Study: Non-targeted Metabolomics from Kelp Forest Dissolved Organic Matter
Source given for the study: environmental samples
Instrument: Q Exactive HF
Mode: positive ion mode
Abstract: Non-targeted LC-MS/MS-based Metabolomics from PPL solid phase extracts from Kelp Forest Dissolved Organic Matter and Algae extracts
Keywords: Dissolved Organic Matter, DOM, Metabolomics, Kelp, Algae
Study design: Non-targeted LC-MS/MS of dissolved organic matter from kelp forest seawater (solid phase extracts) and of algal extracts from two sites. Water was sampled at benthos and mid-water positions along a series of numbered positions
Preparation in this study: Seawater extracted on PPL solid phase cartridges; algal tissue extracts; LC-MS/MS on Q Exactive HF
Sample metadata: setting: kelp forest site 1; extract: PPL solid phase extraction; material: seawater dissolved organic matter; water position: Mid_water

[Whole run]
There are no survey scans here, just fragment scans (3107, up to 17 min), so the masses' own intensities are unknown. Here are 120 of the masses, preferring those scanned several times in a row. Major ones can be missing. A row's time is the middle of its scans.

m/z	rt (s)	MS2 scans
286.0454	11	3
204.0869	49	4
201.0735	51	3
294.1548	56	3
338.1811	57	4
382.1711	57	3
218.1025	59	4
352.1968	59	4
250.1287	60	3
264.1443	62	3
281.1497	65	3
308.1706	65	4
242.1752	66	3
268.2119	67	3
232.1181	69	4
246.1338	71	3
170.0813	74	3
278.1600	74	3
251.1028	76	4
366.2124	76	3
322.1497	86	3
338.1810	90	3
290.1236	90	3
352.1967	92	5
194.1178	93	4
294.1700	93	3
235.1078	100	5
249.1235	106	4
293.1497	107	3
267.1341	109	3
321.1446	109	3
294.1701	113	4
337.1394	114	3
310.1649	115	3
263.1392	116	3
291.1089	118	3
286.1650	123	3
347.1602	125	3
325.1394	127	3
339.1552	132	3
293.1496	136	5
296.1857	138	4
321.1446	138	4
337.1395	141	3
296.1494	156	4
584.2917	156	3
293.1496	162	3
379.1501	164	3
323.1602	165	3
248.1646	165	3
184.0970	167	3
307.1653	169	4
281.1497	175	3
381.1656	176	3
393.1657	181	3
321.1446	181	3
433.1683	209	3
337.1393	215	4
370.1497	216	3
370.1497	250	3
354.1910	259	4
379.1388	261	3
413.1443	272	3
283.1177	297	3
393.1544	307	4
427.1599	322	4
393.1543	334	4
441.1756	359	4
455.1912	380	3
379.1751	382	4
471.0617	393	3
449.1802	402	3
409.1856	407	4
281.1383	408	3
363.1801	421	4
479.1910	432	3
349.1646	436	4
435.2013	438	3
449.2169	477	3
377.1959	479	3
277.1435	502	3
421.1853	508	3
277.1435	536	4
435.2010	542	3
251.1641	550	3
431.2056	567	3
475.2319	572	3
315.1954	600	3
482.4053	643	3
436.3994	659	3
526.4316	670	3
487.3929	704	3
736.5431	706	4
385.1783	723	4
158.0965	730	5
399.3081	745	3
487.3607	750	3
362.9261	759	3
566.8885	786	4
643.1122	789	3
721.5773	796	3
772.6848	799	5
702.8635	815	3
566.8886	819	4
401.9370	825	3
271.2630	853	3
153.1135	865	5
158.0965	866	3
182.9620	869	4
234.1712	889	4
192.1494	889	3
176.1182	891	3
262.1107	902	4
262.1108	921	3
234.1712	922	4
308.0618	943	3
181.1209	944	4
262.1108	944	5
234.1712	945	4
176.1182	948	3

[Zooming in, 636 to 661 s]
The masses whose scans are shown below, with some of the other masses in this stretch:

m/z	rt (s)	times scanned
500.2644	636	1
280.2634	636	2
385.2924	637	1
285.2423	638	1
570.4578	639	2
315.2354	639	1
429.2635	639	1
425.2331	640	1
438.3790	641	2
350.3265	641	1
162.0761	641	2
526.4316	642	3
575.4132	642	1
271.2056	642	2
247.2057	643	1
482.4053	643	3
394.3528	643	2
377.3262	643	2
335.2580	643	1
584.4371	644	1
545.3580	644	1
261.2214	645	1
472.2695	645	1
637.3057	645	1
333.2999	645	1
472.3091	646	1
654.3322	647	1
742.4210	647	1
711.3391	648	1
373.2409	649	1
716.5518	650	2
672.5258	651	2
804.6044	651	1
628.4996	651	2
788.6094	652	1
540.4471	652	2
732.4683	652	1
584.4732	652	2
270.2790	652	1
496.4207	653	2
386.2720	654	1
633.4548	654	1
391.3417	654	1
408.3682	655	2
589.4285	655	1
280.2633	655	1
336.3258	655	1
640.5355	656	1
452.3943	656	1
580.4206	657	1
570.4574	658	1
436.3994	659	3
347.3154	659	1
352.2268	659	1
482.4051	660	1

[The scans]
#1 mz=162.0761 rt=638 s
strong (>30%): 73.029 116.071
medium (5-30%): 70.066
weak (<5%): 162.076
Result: Composition C6H12NO4+; not identified further. Confidence 0.99.
Peaks: m/z 70.066 C4H8N+; m/z 73.029 C3H5O2+; m/z 116.071 C5H10NO2+; m/z 162.076 C6H12NO4+ precursor

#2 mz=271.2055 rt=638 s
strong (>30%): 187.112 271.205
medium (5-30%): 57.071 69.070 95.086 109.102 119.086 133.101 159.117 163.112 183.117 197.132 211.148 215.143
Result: Tentative composition C19H27O+. This scan alone may not settle the call. Confidence 0.90.
Peaks: m/z 57.071 C4H9+; m/z 69.070 C5H9+; m/z 95.086 C7H11+; m/z 109.102 C8H13+; m/z 119.086 C9H11+; m/z 133.101 C10H13+; m/z 159.117 C12H15+; m/z 163.112 C11H15O+; m/z 183.117 C14H15+; m/z 187.112 C13H15O+; m/z 197.132 C15H17+; m/z 211.148 C16H19+; m/z 215.143 C15H19O+; m/z 271.205 C19H27O+ precursor

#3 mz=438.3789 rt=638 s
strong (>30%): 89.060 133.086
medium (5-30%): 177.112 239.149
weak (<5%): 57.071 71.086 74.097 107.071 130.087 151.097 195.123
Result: C23H52NO6+; most likely C23H48O6 as [M+NH4]+. No structure assigned. Confidence 0.89. Likely class: Organooxygen compounds.
Chance of each structure for C23H48O6 [M+NH4]+: 2-[2-[2-[2-(2-tridecoxyethoxy)ethoxy]ethoxy]ethoxy]ethanol, CCCCCCCCCCCCCOCCOCCOCCOCCOCCO, p=20%; CCCCCCCCCCCC(C)OCCOCCOCCOCCOCCO (in silico), p=11%; other, p=69%
Peaks: m/z 151.097 C6H15O4+; m/z 239.149 C10H23O6+

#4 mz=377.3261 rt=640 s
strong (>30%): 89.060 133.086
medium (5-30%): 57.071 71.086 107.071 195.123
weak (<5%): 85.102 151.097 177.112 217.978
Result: [M+H]+ of C21H44O5; a weak lead is 2-[2-[2-(2-tridecoxyethoxy)ethoxy]ethoxy]ethanol, CCCCCCCCCCCCCOCCOCCOCCOCCO or something close to it. Confidence 0.58.
Peaks: m/z 57.071 C4H9+; m/z 71.086 C5H11+; m/z 107.071 C4H11O3+; m/z 151.097 C6H15O4+; m/z 195.123 C8H19O5+

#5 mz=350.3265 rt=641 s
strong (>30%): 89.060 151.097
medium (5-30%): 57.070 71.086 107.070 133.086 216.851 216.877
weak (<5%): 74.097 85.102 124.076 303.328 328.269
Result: [M+NH4]+ of C19H40O4; a weak lead is 2-[2-(2-tridecoxyethoxy)ethoxy]ethanol, CCCCCCCCCCCCCOCCOCCOCCO or something close to it. Confidence 0.56.
Peaks: m/z 57.070 C4H9+; m/z 71.086 C5H11+; m/z 107.070 C4H11O3+; m/z 151.097 C6H15O4+

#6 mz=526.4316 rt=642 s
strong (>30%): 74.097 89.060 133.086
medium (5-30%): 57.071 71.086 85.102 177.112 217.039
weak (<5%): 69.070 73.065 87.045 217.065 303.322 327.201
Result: Composition C27H60NO8+; not identified further. Confidence 1.00.
Peaks: m/z 57.071 C4H9+; m/z 71.086 C5H11+; m/z 85.102 C6H13+

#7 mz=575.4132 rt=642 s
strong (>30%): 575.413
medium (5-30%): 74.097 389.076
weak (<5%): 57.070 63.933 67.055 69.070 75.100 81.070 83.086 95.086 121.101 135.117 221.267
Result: Composition C29H60NaO9+; not identified further. Another ion of the same compound would help confirm this.

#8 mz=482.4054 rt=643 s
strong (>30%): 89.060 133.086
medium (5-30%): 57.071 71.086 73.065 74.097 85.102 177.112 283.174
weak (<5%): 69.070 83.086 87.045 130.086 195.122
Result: Composition C25H56NO7+; not identified further. Confidence 0.95.
Peaks: m/z 57.071 C4H9+; m/z 71.086 C5H11+; m/z 73.065 C4H9O+; m/z 85.102 C6H13+

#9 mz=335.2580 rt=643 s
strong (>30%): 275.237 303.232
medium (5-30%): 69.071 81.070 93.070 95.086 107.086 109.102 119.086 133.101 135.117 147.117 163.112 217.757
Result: C21H35O3+; most likely C21H34O3 as [M+H]+. No structure assigned. Confidence 0.86.
Peaks: m/z 69.071 C5H9+; m/z 81.070 C6H9+; m/z 93.070 C7H9+; m/z 95.086 C7H11+; m/z 107.086 C8H11+; m/z 109.102 C8H13+; m/z 119.086 C9H11+; m/z 133.101 C10H13+; m/z 135.117 C10H15+; m/z 147.117 C11H15+; m/z 163.112 C11H15O+; m/z 275.237 C19H31O+; m/z 303.232 C20H31O2+

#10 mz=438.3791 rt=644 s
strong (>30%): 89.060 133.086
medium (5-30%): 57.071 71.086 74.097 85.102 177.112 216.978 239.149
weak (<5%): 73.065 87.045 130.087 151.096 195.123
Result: C23H52NO6+; most likely C23H48O6 as [M+NH4]+. No structure assigned. Confidence 0.97. Likely class: Organooxygen compounds.
Peaks: m/z 57.071 C4H9+; m/z 71.086 C5H11+; m/z 85.102 C6H13+; m/z 239.149 C10H23O6+

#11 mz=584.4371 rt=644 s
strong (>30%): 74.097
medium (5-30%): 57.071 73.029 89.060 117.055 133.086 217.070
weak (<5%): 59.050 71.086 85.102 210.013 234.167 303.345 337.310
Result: Composition C29H62NO10+; not identified further. Confidence 0.97.
Peaks: m/z 57.071 C4H9+; m/z 71.086 C5H11+; m/z 73.029 C3H5O2+; m/z 89.060 C4H9O2+; m/z 117.055 C5H9O3+; m/z 133.086 C6H13O3+; m/z 217.070 C9H13O6+

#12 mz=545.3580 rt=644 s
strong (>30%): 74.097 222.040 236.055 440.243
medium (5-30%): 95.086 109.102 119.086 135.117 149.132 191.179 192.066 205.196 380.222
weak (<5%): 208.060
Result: Fragments with one fitting formula: 135.117 C10H15+, 119.086 C9H11+, 109.102 C8H13+, 95.086 C7H11+.

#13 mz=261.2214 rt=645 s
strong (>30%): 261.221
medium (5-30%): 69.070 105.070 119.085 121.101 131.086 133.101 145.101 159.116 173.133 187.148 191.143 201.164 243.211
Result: Composition C18H29O+; not identified further. Confidence 1.00.
Peaks: m/z 69.070 C5H9+; m/z 105.070 C8H9+; m/z 119.085 C9H11+; m/z 121.101 C9H13+; m/z 131.086 C10H11+; m/z 133.101 C10H13+; m/z 145.101 C11H13+; m/z 159.116 C12H15+; m/z 173.133 C13H17+; m/z 187.148 C14H19+; m/z 191.143 C13H19O+; m/z 201.164 C15H21+; m/z 243.211 C18H27+; m/z 261.221 C18H29O+ precursor

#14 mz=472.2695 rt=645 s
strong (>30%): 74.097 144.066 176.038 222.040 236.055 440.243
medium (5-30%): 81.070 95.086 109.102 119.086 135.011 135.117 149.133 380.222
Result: C27H38NO6+; most likely C27H37NO6 as [M+H]+. No structure assigned. Confidence 0.84.
Peaks: m/z 74.097 C4H12N+; m/z 81.070 C6H9+; m/z 95.086 C7H11+; m/z 109.102 C8H13+; m/z 119.086 C9H11+; m/z 135.117 C10H15+; m/z 144.066 C6H10NO3+; m/z 149.133 C11H17+; m/z 222.040 C10H8NO5+; m/z 236.055 C11H10NO5+; m/z 380.222 C24H30NO3+; m/z 440.243 C26H34NO5+

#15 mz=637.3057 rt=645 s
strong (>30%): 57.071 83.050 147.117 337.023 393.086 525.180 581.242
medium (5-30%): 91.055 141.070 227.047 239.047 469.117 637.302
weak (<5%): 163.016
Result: [M+H]+ of C33H50O8P2; best candidate, uncertain: CC(C)(C)c1ccc(OP2(=O)OCC3(CO2)COP(=O)(Oc2ccc(C(C)(C)C)cc2C(C)(C)C)OC3)c(C(C)(C)C)c1. Confidence 0.65.
Chance of each structure for C33H50O8P2 [M+H]+: CC(C)(C)c1ccc(OP2(=O)OCC3(CO2)COP(=O)(Oc2ccc(C(C)(C)C)cc2C(C)(C)C)OC3)c(C(C)(C)C)c1, p=65%; other, p=35%
Peaks: m/z 57.071 C4H9+; m/z 83.050 C5H7O+; m/z 91.055 C7H7+; m/z 141.070 C11H9+; m/z 147.117 C11H15+; m/z 163.016 C5H8O4P+; m/z 227.047 C10H12O4P+; m/z 239.047 C11H12O4P+; m/z 337.023 C11H15O8P2+; m/z 393.086 C15H23O8P2+; m/z 469.117 C21H27O8P2+; m/z 525.180 C25H35O8P2+; m/z 581.242 C29H43O8P2+; m/z 637.302 C33H51O8P2+ precursor

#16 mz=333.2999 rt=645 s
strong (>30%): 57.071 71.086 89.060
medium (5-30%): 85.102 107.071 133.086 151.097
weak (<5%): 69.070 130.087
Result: Elutes with scan 5, and together they fit one molecule, C19H40O4, as [M+NH4]+ there and [M+H]+ here. [M+H]+ of C19H40O4; a weak lead is 2-[2-(2-tridecoxyethoxy)ethoxy]ethanol, CCCCCCCCCCCCCOCCOCCOCCO or something close to it. Confidence 0.64.
Peaks: m/z 57.071 C4H9+; m/z 71.086 C5H11+; m/z 85.102 C6H13+; m/z 107.071 C4H11O3+; m/z 151.097 C6H15O4+

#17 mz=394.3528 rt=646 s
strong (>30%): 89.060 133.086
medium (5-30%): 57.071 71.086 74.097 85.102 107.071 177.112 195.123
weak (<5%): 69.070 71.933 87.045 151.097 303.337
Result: Appears at about the same time as scan 4, and together they fit one molecule, C21H44O5, as [M+H]+ there and [M+NH4]+ here. So this ion is probably C21H48NO5+.
Peaks: m/z 57.071 C4H9+; m/z 69.070 C5H9+; m/z 71.086 C5H11+; m/z 85.102 C6H13+; m/z 107.071 C4H11O3+; m/z 151.097 C6H15O4+; m/z 195.123 C8H19O5+

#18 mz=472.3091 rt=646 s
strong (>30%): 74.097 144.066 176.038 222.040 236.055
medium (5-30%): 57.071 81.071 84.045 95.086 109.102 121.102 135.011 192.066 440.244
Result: C25H46NO5S+; most likely C25H45NO5S as [M+H]+. No structure assigned. Confidence 0.82.
Peaks: m/z 57.071 C4H9+; m/z 74.097 C4H12N+; m/z 81.071 C6H9+; m/z 84.045 C4H6NO+; m/z 95.086 C7H11+; m/z 109.102 C8H13+; m/z 121.102 C9H13+; m/z 135.011 C4H7O3S+; m/z 144.066 C6H10NO3+; m/z 176.038 C6H10NO3S+; m/z 192.066 C10H10NO3+

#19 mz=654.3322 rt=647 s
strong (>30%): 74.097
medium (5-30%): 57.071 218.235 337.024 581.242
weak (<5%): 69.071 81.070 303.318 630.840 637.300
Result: Appears at about the same time as scan 15, and the two masses fit one molecule, C33H50O8P2, as [M+H]+ there and [M+NH4]+ here. So this ion is probably C33H54NO8P2+.
Peaks: m/z 57.071 C4H9+; m/z 337.024 C11H15O8P2+; m/z 581.242 C29H43O8P2+

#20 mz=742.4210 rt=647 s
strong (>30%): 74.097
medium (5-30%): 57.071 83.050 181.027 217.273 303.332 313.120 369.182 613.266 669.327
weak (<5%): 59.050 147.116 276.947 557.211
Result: Fragments with one fitting formula: 83.050 C5H7O+, 74.097 C4H12N+.

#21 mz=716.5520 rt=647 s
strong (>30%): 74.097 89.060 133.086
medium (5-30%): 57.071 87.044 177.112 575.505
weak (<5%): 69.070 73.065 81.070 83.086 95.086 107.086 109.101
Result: Composition C36H78NO12+; not identified further. Confidence 0.96.
Peaks: m/z 57.071 C4H9+; m/z 81.070 C6H9+; m/z 83.086 C6H11+; m/z 87.044 C4H7O2+; m/z 89.060 C4H9O2+; m/z 95.086 C7H11+; m/z 133.086 C6H13O3+; m/z 177.112 C8H17O4+

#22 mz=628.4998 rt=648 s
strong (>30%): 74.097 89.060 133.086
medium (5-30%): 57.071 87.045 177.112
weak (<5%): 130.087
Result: Tentative composition C32H70NO10+. Confidence 0.88.
Peaks: m/z 57.071 C4H9+; m/z 87.045 C4H7O2+; m/z 89.060 C4H9O2+; m/z 133.086 C6H13O3+; m/z 177.112 C8H17O4+

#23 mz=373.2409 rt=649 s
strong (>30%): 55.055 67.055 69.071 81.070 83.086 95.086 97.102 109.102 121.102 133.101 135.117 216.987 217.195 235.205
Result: Tentative composition C20H37O4S+. Another ion of the same compound would help confirm this. Confidence 0.62.
Peaks: m/z 55.055 C4H7+; m/z 67.055 C5H7+; m/z 69.071 C5H9+; m/z 81.070 C6H9+; m/z 83.086 C6H11+; m/z 95.086 C7H11+; m/z 97.102 C7H13+; m/z 109.102 C8H13+; m/z 121.102 C9H13+; m/z 133.101 C10H13+; m/z 135.117 C10H15+; m/z 217.195 C16H25+; m/z 235.205 C16H27O+

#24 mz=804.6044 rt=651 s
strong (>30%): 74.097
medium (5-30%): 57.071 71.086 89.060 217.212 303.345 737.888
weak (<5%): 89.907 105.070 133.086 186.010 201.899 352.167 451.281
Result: Fragments with one fitting formula: 89.060 C4H9O2+, 74.097 C4H12N+. Often a marker: 89.060 (polyethylene glycol unit); isomers are possible.

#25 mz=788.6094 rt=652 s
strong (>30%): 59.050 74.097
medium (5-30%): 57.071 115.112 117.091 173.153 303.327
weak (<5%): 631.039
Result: Tentative composition C40H86NO13+. Confidence 0.85.
Peaks: m/z 57.071 C4H9+; m/z 59.050 C3H7O+; m/z 115.112 C7H15O+; m/z 117.091 C6H13O2+; m/z 173.153 C10H21O2+

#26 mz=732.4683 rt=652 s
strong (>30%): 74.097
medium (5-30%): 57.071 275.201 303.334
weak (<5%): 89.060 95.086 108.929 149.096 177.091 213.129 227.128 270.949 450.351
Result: Tentative composition C41H66NO10+. This scan alone may not settle the call. Confidence 0.76.
Peaks: m/z 57.071 C4H9+; m/z 74.097 C4H12N+; m/z 149.096 C10H13O+; m/z 275.201 C18H27O2+

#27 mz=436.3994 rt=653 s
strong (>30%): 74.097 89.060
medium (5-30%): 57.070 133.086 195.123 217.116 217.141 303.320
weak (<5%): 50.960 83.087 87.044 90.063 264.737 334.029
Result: Tentative composition C24H54NO5+. Confidence 0.87. Likely class: Organooxygen compounds.
Peaks: m/z 57.070 C4H9+; m/z 195.123 C8H19O5+

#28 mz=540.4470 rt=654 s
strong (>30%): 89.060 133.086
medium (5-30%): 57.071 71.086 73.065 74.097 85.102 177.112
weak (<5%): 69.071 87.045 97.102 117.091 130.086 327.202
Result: Composition C28H62NO8+; not identified further. Confidence 0.94.
Peaks: m/z 57.071 C4H9+; m/z 71.086 C5H11+; m/z 73.065 C4H9O+; m/z 85.102 C6H13+; m/z 87.045 C4H7O2+

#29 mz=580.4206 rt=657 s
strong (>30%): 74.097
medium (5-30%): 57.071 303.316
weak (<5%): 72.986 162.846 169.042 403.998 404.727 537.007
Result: Formula candidates: C33H58NO7+ 0.24. Fragments with one fitting formula: 74.097 C4H12N+.

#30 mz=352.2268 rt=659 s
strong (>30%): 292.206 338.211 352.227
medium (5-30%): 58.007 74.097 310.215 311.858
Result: C23H30NO2+; most likely C23H29NO2 as [M+H]+. No structure assigned. Confidence 0.77.
Peaks: m/z 74.097 C4H12N+; m/z 292.206 C21H26N+; m/z 338.211 C22H28NO2+; m/z 352.227 C23H30NO2+ precursor

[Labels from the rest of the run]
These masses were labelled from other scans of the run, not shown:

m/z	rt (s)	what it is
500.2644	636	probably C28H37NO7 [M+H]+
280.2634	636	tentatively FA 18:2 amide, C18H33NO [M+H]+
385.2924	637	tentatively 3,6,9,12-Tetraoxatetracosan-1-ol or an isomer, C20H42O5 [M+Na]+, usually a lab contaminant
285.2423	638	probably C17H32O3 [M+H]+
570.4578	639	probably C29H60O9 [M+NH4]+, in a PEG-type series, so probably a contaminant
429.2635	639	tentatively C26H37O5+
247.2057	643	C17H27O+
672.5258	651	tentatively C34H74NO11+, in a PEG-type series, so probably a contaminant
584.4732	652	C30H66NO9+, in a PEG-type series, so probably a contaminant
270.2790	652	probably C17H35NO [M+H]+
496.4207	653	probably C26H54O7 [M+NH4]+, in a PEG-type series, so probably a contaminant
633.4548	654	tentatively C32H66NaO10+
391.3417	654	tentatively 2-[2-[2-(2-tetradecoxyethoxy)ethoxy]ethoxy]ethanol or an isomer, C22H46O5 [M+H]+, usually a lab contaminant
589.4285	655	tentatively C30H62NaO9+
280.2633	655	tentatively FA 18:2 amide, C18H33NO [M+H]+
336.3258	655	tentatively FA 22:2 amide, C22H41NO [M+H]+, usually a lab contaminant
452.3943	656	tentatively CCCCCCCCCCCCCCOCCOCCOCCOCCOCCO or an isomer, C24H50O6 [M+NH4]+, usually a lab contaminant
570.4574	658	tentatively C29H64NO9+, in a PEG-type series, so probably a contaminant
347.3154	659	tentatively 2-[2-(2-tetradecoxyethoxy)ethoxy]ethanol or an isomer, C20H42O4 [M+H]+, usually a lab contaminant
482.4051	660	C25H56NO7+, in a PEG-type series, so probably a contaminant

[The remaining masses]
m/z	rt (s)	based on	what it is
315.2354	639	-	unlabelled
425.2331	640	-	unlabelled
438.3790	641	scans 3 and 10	probably C23H48O6 [M+NH4]+, in a PEG-type series, so probably a contaminant
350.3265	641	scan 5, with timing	probably [M+NH4]+ of the molecule that gives 333.2999 (tentatively 2-[2-(2-tridecoxyethoxy)ethoxy]ethanol or an isomer), usually a lab contaminant
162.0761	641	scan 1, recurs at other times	C6H12NO4+ (perhaps background, or a peak's tail)
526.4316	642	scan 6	C27H60NO8+, in a PEG-type series, so probably a contaminant
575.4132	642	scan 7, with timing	probably [M+Na]+ of the molecule that gives 570.4578 (C29H60O9), in a PEG-type series, so probably a contaminant
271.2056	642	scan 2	tentatively C19H27O+
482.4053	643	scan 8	C25H56NO7+, in a PEG-type series, so probably a contaminant
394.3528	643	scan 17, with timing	probably [M+NH4]+ of the molecule that gives 377.3262 (C21H44O5), usually a lab contaminant
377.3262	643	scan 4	tentatively 2-[2-[2-(2-tridecoxyethoxy)ethoxy]ethoxy]ethanol or an isomer, C21H44O5 [M+H]+, usually a lab contaminant
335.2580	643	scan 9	probably C21H34O3 [M+H]+
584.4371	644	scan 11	C29H62NO10+
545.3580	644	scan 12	unlabelled
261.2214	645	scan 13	C18H29O+
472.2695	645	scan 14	probably C27H37NO6 [M+H]+
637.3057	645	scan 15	tentatively CC(C)(C)c1ccc(OP2(=O)OCC3(CO2)COP(=O)(Oc2ccc(C(C)(C)C)cc2C(C)(C)C)OC3)c(C(C)(C)C)c1, C33H50O8P2 [M+H]+, usually a lab contaminant
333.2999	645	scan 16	tentatively 2-[2-(2-tridecoxyethoxy)ethoxy]ethanol or an isomer, C19H40O4 [M+H]+, usually a lab contaminant
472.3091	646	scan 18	probably C25H45NO5S [M+H]+
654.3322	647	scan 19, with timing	probably [M+NH4]+ of the molecule that gives 637.3057 (C33H50O8P2), usually a lab contaminant
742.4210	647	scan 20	unlabelled
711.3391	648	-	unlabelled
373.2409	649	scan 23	tentatively C20H37O4S+
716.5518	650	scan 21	C36H78NO12+, in a PEG-type series, so probably a contaminant
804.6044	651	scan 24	unlabelled
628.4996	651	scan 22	tentatively C32H70NO10+, in a PEG-type series, so probably a contaminant
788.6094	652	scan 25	tentatively C40H86NO13+, in a PEG-type series, so probably a contaminant
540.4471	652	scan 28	C28H62NO8+, in a PEG-type series, so probably a contaminant
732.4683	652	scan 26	tentatively C41H66NO10+
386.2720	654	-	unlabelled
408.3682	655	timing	probably [M+NH4]+ of the molecule that gives 391.3417 (C22H46O5), usually a lab contaminant
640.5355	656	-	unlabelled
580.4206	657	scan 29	unlabelled
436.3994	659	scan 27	tentatively C24H54NO5+, in a PEG-type series, so probably a contaminant
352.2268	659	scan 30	probably C23H29NO2 [M+H]+

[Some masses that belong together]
- At 639 s, 2 masses probably come from one molecule, C29H60O9, in a PEG-type series, so probably a contaminant: 570.4578 [M+NH4]+ and 575.4132 [M+Na]+.
- At 643 s, 2 masses probably come from one molecule, tentatively 2-[2-[2-(2-tridecoxyethoxy)ethoxy]ethoxy]ethanol or an isomer (C21H44O5), usually a lab contaminant: 377.3262 [M+H]+ and 394.3528 [M+NH4]+.
- At 645 s, 2 masses probably come from one molecule, tentatively CC(C)(C)c1ccc(OP2(=O)OCC3(CO2)COP(=O)(Oc2ccc(C(C)(C)C)cc2C(C)(C)C)OC3)c(C(C)(C)C)c1 (C33H50O8P2), usually a lab contaminant: 637.3057 [M+H]+ and 654.3322 [M+NH4]+.
- At 645 s, 2 masses probably come from one molecule, tentatively 2-[2-(2-tridecoxyethoxy)ethoxy]ethanol or an isomer (C19H40O4), usually a lab contaminant: 333.2999 [M+H]+ and 350.3265 [M+NH4]+.
- At 654 s, 2 masses probably come from one molecule, tentatively 2-[2-[2-(2-tetradecoxyethoxy)ethoxy]ethoxy]ethanol or an isomer (C22H46O5), usually a lab contaminant: 391.3417 [M+H]+ and 408.3682 [M+NH4]+.